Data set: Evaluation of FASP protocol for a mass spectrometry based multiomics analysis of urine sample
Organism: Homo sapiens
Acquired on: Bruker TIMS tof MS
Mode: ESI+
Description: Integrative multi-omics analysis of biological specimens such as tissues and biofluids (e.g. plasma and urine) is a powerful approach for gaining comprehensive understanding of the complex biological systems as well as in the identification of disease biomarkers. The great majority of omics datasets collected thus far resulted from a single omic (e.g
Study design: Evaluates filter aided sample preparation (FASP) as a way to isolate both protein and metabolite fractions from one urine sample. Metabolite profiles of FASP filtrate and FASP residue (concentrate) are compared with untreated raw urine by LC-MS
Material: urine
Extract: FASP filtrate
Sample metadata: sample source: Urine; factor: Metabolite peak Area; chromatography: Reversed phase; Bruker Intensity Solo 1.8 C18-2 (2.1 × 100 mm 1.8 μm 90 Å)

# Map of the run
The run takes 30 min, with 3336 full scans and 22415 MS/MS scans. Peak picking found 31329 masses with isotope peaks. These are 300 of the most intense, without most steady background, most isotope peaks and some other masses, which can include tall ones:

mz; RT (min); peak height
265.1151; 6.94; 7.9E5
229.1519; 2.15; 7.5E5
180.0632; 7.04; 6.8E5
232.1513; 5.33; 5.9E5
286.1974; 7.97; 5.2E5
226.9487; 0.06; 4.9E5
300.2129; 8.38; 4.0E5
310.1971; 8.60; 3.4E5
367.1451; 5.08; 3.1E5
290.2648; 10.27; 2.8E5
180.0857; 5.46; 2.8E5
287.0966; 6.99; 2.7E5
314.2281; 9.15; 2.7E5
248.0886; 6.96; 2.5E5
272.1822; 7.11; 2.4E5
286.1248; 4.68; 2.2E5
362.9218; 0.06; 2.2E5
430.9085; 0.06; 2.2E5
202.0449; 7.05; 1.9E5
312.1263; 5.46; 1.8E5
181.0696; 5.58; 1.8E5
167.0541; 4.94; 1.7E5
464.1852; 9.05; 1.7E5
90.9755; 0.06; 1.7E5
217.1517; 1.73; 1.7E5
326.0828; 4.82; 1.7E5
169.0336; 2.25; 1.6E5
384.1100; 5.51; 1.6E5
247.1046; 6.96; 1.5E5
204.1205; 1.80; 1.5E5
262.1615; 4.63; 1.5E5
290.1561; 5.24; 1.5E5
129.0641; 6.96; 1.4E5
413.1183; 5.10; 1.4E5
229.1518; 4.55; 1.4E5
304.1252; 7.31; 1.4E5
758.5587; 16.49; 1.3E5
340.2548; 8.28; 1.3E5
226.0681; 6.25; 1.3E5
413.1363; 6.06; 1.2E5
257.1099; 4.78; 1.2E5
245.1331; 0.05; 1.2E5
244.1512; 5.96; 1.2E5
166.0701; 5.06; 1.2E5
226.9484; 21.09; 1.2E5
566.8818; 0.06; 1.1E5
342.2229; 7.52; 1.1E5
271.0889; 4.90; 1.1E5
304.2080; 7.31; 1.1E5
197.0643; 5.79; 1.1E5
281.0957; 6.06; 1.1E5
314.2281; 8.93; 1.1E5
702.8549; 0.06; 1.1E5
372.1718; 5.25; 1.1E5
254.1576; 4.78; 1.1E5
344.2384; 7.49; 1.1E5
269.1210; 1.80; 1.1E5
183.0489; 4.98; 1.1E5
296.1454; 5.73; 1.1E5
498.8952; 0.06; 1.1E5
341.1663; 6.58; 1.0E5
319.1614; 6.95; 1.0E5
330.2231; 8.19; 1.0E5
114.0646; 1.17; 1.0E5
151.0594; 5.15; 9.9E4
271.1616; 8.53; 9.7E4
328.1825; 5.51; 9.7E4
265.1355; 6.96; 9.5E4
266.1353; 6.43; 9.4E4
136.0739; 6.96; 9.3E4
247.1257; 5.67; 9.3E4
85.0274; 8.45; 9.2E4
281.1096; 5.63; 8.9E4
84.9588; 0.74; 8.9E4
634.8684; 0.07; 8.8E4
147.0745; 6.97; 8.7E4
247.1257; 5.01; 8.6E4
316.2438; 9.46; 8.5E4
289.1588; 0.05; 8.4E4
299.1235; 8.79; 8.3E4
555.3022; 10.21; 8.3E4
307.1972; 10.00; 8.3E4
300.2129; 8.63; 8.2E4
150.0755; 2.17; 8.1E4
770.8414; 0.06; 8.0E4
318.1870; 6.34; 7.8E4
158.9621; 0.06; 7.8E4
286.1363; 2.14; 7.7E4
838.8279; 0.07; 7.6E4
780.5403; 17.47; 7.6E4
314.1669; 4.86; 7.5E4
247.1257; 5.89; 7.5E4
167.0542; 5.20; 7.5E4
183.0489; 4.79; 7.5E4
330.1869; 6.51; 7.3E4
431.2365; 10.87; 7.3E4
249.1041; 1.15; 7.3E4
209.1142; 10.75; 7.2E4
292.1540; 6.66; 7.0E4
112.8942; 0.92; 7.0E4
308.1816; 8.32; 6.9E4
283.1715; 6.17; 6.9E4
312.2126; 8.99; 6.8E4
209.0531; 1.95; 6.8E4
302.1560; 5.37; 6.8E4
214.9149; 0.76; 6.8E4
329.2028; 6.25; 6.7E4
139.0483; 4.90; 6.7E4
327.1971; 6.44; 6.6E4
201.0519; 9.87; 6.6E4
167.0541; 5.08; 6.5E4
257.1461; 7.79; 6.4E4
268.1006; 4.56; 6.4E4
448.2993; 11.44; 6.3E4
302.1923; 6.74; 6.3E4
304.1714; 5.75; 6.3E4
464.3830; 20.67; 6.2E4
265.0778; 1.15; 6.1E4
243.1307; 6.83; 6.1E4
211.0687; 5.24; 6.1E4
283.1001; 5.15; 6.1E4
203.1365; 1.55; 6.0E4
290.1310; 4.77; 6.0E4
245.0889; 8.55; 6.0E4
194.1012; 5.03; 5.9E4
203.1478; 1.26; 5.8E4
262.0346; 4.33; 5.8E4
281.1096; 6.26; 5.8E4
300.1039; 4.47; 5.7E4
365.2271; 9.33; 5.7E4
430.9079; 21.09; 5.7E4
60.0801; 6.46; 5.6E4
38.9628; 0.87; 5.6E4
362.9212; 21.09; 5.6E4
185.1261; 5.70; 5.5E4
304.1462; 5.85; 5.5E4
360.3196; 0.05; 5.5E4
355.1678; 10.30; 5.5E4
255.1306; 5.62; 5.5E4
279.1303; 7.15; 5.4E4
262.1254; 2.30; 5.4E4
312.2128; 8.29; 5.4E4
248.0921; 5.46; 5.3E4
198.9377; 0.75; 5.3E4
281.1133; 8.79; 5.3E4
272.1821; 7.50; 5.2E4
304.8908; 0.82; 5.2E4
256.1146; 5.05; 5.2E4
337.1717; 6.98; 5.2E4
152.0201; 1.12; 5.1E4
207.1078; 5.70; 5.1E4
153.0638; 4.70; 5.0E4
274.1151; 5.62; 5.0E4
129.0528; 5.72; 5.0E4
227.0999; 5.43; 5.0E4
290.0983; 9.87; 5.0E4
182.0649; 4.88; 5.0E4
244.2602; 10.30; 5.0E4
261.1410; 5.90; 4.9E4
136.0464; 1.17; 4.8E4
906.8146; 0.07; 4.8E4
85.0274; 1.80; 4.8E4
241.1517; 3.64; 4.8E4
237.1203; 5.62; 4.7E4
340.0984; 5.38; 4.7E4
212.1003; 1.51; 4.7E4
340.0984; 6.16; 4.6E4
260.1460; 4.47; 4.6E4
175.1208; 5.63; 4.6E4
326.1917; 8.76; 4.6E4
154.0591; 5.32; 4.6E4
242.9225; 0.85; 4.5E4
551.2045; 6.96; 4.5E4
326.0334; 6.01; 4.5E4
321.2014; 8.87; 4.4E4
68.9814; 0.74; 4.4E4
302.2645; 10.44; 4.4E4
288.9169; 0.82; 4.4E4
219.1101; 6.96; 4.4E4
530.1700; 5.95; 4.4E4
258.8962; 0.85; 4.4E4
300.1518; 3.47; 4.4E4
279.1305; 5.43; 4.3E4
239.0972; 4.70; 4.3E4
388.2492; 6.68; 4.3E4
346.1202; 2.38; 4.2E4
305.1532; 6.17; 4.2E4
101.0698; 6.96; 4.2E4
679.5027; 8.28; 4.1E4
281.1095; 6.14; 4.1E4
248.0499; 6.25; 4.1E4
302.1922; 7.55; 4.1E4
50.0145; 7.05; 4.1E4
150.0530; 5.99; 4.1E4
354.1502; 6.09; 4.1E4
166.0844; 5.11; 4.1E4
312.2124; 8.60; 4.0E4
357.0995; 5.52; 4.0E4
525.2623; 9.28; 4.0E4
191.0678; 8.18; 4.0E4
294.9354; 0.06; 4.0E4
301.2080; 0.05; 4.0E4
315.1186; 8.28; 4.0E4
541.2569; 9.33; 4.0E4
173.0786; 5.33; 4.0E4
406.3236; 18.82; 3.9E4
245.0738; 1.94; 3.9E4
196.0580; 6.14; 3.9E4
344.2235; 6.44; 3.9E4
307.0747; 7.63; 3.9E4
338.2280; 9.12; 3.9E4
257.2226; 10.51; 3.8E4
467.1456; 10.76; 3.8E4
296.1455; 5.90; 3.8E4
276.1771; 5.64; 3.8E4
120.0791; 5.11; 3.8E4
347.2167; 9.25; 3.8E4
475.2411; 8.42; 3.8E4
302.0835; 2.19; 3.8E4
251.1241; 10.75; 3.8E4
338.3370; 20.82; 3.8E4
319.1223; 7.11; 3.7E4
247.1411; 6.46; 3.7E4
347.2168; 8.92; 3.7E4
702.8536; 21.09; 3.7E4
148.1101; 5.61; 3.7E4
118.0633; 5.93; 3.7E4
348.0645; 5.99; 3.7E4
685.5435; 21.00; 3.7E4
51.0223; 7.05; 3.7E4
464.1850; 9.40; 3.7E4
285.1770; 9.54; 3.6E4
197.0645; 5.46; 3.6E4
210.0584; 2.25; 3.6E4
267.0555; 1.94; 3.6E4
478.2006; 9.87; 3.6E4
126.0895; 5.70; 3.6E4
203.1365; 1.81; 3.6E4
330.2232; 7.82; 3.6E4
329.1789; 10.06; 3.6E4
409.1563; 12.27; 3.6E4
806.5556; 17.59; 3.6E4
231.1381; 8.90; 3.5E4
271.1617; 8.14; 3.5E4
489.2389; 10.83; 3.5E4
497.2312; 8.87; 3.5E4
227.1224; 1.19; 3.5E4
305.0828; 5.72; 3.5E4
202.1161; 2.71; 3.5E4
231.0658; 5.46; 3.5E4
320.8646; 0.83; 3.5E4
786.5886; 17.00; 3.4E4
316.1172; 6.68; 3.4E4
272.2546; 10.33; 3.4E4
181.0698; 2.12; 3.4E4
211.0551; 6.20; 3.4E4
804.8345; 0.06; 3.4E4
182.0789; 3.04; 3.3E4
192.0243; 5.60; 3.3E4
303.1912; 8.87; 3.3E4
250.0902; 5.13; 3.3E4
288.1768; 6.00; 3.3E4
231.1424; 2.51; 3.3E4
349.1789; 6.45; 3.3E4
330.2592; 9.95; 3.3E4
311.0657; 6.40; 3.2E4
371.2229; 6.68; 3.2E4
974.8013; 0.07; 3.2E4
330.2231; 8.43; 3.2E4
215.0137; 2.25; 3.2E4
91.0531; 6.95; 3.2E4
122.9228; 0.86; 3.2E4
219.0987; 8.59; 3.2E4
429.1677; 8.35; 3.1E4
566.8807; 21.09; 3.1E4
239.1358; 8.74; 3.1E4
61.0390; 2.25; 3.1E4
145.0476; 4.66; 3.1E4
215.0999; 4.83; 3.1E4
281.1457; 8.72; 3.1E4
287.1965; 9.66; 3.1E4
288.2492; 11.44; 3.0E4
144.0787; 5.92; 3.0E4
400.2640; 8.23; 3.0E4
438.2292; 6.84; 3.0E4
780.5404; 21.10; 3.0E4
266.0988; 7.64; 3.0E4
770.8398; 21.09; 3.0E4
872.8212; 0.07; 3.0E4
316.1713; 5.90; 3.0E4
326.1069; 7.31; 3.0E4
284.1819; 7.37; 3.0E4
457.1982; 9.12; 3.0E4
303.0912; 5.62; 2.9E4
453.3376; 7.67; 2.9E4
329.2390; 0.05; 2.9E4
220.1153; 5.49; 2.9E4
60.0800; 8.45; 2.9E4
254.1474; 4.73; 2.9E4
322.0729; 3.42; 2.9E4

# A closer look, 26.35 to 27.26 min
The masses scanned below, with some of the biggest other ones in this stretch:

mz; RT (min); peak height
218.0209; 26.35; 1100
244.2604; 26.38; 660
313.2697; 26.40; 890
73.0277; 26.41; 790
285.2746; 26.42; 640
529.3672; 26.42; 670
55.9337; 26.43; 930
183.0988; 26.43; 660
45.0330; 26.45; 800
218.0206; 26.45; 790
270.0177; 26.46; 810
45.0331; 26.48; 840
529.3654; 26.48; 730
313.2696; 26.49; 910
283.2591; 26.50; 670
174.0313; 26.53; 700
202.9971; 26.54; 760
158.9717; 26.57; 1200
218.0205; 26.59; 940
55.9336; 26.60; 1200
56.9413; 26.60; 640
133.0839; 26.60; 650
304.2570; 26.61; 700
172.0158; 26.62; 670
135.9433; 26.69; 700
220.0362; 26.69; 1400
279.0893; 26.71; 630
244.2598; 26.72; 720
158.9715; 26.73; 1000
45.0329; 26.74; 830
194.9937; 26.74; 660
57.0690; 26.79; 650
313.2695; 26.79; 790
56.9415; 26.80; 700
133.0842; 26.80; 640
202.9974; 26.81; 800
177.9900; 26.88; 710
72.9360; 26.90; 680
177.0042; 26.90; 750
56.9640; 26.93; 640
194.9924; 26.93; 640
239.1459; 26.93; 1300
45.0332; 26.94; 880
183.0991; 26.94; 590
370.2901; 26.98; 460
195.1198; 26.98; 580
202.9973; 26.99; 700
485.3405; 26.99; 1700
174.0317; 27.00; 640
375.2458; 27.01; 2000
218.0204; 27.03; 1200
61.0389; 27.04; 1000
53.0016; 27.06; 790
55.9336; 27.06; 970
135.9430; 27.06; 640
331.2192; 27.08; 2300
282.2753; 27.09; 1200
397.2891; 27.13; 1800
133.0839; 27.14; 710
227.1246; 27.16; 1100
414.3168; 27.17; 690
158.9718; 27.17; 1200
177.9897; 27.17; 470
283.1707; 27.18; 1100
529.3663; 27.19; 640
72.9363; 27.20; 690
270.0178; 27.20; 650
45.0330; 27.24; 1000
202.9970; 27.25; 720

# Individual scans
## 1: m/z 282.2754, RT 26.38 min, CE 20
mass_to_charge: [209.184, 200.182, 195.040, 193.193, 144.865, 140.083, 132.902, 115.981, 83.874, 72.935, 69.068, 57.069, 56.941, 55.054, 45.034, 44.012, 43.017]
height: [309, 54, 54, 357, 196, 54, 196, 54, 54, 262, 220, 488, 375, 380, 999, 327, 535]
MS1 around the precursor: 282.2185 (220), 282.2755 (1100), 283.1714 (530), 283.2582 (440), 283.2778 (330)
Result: Ion formula probably C18H36NO+. A better scan would help confirm this. Confidence 0.79.
Fragment ions:
43.017: C2H3O+
44.012: CH2NO+
45.034: C2H5O+
55.054: C4H7+
57.069: C4H9+
69.068: C5H9+
193.193: C14H25+ (loss of C4H11NO)

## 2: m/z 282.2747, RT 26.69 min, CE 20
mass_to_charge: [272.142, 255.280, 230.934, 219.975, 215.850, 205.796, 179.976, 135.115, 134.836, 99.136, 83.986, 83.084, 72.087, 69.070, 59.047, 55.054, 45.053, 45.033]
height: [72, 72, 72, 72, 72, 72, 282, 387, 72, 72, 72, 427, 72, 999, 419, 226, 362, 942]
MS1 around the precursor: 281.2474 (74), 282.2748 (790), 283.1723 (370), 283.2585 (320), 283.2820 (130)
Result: Ion formula probably C18H36NO+. A better scan would help confirm this. Confidence 0.89.
Fragment ions:
45.033: C2H5O+
55.054: C4H7+
59.047: C3H7O+
69.070: C5H9+
83.084: C6H11+
135.115: C10H15+

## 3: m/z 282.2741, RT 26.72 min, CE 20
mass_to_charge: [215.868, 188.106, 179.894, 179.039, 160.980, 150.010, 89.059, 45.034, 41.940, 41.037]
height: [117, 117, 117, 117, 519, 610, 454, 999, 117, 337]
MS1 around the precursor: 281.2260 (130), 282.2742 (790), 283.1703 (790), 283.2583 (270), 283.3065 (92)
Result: Ion formula probably C18H36NO+. A better scan would help confirm this.

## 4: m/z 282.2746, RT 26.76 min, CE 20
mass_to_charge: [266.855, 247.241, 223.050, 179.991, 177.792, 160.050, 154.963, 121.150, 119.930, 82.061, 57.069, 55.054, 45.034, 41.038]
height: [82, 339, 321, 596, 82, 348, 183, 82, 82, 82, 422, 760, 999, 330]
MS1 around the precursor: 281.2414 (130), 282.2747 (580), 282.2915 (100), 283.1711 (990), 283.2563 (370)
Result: Ion formula probably C18H36NO+. A better scan would help confirm this. Confidence 0.75.
Fragment ions:
41.038: C3H5+
45.034: C2H5O+
55.054: C4H7+
57.069: C4H9+
247.241: C18H31+ (loss of H2O + NH3)

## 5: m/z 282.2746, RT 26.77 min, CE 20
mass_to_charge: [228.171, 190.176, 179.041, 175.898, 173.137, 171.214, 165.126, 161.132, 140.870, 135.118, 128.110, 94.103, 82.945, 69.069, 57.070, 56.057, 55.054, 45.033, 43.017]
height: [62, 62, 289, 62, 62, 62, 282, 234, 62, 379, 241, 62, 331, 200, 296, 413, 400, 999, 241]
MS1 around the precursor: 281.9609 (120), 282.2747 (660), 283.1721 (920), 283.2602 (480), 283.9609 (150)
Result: Ion formula probably C18H36NO+. A better scan would help confirm this. Much of the strong signal is not assigned to this ion.

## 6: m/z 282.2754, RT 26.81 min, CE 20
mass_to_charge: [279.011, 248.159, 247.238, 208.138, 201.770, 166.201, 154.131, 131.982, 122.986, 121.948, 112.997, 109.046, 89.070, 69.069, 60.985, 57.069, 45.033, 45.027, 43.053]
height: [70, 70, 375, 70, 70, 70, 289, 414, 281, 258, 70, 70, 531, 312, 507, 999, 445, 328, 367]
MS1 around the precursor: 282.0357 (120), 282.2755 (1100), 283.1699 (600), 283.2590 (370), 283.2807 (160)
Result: Ion formula probably C18H36NO+. A better scan would help confirm this. Much of the strong signal is not assigned to this ion.

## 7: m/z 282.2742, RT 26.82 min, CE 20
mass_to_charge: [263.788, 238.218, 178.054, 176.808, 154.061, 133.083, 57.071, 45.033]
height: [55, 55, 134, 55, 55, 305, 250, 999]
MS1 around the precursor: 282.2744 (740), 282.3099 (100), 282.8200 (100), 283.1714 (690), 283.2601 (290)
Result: Ion formula probably C18H36NO+. A better scan would help confirm this. Confidence 0.84.
Fragment ions:
45.033: C2H5O+
57.071: C4H9+
238.218: C15H28NO+ (loss of C3H8)

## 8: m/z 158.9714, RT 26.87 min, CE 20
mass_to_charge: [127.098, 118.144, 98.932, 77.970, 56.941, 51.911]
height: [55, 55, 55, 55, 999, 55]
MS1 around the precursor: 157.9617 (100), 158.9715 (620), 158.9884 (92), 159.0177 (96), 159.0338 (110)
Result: Likely inorganic or metal-containing ion. Confidence 0.65.

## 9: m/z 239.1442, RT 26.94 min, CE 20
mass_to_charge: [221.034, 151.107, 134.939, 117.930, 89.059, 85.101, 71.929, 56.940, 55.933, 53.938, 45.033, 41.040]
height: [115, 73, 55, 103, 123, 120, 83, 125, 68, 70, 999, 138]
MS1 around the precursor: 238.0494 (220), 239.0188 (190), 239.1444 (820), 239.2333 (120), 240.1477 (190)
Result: By mass alone: 85.101 C6H13+, 45.033 C2H5O+, 41.040 C3H5+. Tentative formulas, best first: C17H19O+ 0.20; C14H23OS+ 0.15. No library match.

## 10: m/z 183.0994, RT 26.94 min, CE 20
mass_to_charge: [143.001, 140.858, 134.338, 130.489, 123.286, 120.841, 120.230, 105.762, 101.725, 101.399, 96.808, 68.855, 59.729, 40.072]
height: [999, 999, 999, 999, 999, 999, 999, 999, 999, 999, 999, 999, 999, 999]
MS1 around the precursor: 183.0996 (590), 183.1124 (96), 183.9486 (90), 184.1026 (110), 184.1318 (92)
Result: Ion formula probably C6H11N6O+. A better scan would help confirm this. Much of the strong signal is not assigned to this ion.

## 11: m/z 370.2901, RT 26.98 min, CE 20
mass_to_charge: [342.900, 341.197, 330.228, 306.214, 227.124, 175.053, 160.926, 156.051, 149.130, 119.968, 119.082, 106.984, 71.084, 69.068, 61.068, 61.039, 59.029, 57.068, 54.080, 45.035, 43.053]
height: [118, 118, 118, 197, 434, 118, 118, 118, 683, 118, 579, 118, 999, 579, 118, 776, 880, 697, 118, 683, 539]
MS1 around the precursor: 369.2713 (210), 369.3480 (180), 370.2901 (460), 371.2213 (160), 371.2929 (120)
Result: Ion formula probably C21H40NO4+. A better scan would help confirm this. Much of the strong signal is not assigned to this ion.

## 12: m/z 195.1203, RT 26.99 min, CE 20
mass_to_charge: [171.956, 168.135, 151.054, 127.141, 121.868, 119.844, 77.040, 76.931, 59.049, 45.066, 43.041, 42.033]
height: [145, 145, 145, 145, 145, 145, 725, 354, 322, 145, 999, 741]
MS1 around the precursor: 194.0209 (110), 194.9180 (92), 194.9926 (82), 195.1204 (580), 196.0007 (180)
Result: By mass alone: 42.033 C2H4N+. No formula scored well. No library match.

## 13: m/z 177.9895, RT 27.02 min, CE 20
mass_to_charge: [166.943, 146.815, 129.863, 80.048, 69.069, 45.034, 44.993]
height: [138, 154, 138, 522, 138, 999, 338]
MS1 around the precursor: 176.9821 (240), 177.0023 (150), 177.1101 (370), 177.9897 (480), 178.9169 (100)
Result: By mass alone: 45.034 C2H5O+. No formula scored well. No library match.

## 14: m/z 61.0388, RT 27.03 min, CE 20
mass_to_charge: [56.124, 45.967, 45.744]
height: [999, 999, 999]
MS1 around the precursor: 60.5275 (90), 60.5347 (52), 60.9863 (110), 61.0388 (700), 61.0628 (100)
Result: The ion is CH5N2O+. A better scan would help confirm this. Much of the strong signal is not assigned to this ion.

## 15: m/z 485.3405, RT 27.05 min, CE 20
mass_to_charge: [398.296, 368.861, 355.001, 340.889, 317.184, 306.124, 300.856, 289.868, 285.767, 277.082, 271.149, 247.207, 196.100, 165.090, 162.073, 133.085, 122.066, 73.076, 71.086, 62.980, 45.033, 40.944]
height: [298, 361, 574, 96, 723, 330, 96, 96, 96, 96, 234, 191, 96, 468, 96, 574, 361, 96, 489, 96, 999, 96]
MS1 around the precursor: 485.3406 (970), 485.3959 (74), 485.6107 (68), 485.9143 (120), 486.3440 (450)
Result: By mass alone: 73.076 C3H9N2+, 71.086 C5H11+, 45.033 C2H5O+. No formula scored well. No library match.

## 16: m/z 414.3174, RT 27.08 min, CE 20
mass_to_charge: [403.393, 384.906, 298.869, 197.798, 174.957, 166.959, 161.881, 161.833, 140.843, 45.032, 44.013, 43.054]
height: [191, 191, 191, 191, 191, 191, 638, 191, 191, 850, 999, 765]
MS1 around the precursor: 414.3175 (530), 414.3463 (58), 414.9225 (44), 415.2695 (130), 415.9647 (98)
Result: Ion formula probably C23H44NO5+. Another ion of the same compound would help confirm this. Confidence 0.72.
Fragment ions:
43.054: C3H7+
45.032: C2H5O+

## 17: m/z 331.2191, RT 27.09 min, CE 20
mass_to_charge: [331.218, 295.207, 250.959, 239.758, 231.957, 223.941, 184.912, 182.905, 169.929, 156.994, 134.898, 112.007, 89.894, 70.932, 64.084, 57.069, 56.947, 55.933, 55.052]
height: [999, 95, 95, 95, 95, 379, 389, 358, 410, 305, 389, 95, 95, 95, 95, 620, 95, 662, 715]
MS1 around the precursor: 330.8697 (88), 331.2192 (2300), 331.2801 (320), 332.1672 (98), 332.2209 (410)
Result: By mass alone: 57.069 C4H9+, 55.052 C4H7+. No formula scored well. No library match.

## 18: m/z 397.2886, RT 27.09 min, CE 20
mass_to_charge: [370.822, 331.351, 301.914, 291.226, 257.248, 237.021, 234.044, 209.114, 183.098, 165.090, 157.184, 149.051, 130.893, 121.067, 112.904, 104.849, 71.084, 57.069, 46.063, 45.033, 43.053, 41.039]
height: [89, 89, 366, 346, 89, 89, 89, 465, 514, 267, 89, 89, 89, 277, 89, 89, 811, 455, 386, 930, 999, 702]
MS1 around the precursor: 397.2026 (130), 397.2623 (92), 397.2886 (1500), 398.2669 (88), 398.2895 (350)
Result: Tentatively nonoxynol 4, CCCCCCCCCc1ccc(OCCOCCOCCOCCO)cc1 (C23H40O5, [M+H]+). A better scan would help confirm this. Confidence 0.52.
Fragment ions:
41.039: C3H5+
43.053: C3H7+
45.033: C2H5O+
57.069: C4H9+
71.084: C5H11+
165.090: C10H13O2+
209.114: C12H17O3+
257.248: C16H33O2+
Possible structures for C23H40O5 [M+H]+ (probability):
nonoxynol 4, CCCCCCCCCc1ccc(OCCOCCOCCOCCO)cc1, p=0.52
none of these, p=0.48

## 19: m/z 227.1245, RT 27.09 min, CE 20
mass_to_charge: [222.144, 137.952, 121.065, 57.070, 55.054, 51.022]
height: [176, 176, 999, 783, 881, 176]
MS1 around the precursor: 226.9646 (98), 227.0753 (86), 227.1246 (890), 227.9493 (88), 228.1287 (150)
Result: By mass alone: 57.070 C4H9+, 55.054 C4H7+. Tentative formulas, best first: C12H19O4+ 0.35. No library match.

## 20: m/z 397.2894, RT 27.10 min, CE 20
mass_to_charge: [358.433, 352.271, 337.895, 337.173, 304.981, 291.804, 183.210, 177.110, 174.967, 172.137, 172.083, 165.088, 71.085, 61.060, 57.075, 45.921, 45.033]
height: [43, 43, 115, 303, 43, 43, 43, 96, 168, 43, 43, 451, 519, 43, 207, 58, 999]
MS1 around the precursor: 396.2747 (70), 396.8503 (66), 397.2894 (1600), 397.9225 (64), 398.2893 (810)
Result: Ion formula probably C23H41O5+. A better scan would help confirm this. Confidence 0.80.
Fragment ions:
45.033: C2H5O+
71.085: C5H11+
183.210: C13H27+
Possible structures for C23H40O5 [M+H]+ (probability):
nonoxynol 4, CCCCCCCCCc1ccc(OCCOCCOCCOCCO)cc1, p=0.14
CC(C)CCCCCCc1ccc(OCCOCCOCCOCCO)cc1, p=0.11
none of these, p=0.75

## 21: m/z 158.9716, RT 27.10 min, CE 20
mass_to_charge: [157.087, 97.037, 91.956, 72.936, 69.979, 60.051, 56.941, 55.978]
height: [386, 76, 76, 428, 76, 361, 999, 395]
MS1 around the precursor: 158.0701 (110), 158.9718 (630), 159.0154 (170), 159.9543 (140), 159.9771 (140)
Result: Likely inorganic or metal-containing ion. Confidence 0.65.

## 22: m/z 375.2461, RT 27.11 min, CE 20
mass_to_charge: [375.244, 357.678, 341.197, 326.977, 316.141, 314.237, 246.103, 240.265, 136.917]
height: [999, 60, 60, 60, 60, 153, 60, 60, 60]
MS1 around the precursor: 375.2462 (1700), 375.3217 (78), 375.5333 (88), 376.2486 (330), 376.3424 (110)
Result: Ion formula probably C21H36NaO4+. Another ion of the same compound would help confirm this.

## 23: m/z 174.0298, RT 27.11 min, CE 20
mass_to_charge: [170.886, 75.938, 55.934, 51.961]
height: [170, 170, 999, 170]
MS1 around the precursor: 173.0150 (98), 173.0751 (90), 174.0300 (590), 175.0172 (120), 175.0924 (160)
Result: Likely inorganic or metal-containing ion. Confidence 0.65.

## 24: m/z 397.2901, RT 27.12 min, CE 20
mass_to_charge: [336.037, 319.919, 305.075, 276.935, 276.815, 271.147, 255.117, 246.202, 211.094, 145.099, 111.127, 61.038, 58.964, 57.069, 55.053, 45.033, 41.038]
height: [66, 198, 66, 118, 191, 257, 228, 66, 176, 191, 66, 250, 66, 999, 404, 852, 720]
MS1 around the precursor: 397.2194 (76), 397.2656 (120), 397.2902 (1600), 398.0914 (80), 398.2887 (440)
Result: Ion formula probably C23H41O5+. A better scan would help confirm this. Confidence 0.80.
Fragment ions:
41.038: C3H5+
45.033: C2H5O+
55.053: C4H7+
57.069: C4H9+
145.099: C11H13+
211.094: C11H15O4+
Possible structures for C23H40O5 [M+H]+ (probability):
nonoxynol 4, CCCCCCCCCc1ccc(OCCOCCOCCOCCO)cc1, p=0.14
CC(C)CCCCCCc1ccc(OCCOCCOCCOCCO)cc1, p=0.11
none of these, p=0.75

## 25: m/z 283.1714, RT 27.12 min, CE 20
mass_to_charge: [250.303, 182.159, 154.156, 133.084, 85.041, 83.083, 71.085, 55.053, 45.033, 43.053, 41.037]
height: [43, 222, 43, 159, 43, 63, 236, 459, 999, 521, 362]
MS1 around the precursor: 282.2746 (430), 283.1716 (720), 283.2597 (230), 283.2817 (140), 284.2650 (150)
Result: By mass alone: 71.085 C5H11+, 55.053 C4H7+, 45.033 C2H5O+, 43.053 C3H7+, 41.037 C3H5+. Tentative formulas, best first: C12H27O7+ 0.31. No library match.

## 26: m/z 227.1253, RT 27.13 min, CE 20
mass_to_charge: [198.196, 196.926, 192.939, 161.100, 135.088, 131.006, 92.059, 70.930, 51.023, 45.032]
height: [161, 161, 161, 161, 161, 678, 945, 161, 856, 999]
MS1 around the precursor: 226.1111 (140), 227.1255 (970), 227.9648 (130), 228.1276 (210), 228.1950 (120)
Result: By mass alone: 45.032 C2H5O+. No formula scored well. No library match.

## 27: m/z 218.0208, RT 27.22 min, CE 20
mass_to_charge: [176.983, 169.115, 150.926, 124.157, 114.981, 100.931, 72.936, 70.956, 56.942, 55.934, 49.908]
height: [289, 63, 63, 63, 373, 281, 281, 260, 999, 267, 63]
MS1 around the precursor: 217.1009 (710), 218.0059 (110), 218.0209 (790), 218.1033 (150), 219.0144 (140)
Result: Likely inorganic or metal-containing ion. Confidence 0.65.

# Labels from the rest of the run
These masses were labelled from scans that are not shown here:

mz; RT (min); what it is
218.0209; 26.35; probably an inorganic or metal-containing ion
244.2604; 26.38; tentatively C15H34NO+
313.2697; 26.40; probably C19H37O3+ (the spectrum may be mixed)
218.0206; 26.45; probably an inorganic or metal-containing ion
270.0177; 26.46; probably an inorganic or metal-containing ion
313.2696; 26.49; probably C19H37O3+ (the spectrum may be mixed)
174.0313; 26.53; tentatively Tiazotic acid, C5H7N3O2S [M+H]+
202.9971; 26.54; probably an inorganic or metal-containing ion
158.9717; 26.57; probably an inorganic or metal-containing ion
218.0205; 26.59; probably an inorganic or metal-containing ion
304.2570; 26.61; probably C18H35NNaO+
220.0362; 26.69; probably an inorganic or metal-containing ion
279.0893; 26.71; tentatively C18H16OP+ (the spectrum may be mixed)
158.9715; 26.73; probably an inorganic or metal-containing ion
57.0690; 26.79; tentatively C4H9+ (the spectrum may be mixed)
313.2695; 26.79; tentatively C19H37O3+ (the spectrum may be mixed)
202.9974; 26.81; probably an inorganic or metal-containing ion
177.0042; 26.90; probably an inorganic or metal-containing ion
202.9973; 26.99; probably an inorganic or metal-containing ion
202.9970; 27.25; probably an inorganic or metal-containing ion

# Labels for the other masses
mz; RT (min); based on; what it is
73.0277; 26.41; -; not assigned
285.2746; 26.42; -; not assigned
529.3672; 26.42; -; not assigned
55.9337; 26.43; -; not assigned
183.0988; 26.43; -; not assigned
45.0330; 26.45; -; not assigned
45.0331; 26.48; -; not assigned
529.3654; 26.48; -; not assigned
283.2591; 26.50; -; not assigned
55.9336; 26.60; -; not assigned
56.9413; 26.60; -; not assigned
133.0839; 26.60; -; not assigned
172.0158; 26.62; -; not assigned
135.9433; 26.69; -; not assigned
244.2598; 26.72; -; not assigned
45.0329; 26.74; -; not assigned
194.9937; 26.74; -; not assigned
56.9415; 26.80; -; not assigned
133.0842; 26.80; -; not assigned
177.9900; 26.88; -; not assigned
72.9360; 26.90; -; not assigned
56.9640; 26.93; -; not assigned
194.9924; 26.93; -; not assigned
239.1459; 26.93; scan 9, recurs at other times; not assigned (perhaps background, or a peak's tail)
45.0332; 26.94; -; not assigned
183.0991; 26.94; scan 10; tentatively C6H11N6O+ (the spectrum may be mixed)
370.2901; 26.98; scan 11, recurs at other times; tentatively C21H40NO4+ (the spectrum may be mixed) (perhaps background, or a peak's tail)
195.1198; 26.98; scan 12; not assigned
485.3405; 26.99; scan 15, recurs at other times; not assigned (perhaps background, or a peak's tail)
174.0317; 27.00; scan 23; probably an inorganic or metal-containing ion
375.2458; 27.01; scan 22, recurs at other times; tentatively C21H36NaO4+ (perhaps background, or a peak's tail)
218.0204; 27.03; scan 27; probably an inorganic or metal-containing ion
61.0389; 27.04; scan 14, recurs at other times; probably CH5N2O+ (the spectrum may be mixed) (perhaps background, or a peak's tail)
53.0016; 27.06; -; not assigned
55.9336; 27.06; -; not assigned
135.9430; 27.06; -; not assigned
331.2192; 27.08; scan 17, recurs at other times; not assigned (perhaps background, or a peak's tail)
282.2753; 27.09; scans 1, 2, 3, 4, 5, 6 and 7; tentatively C18H36NO+
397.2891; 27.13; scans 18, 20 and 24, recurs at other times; tentatively nonoxynol 4, C23H40O5 [M+H]+, usually a lab contaminant (perhaps background, or a peak's tail)
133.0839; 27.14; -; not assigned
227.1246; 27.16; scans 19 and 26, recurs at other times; not assigned (perhaps background, or a peak's tail)
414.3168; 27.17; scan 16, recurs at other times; tentatively C23H44NO5+ (perhaps background, or a peak's tail)
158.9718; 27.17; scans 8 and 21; probably an inorganic or metal-containing ion
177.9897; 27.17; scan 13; not assigned
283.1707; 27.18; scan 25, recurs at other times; not assigned (perhaps background, or a peak's tail)
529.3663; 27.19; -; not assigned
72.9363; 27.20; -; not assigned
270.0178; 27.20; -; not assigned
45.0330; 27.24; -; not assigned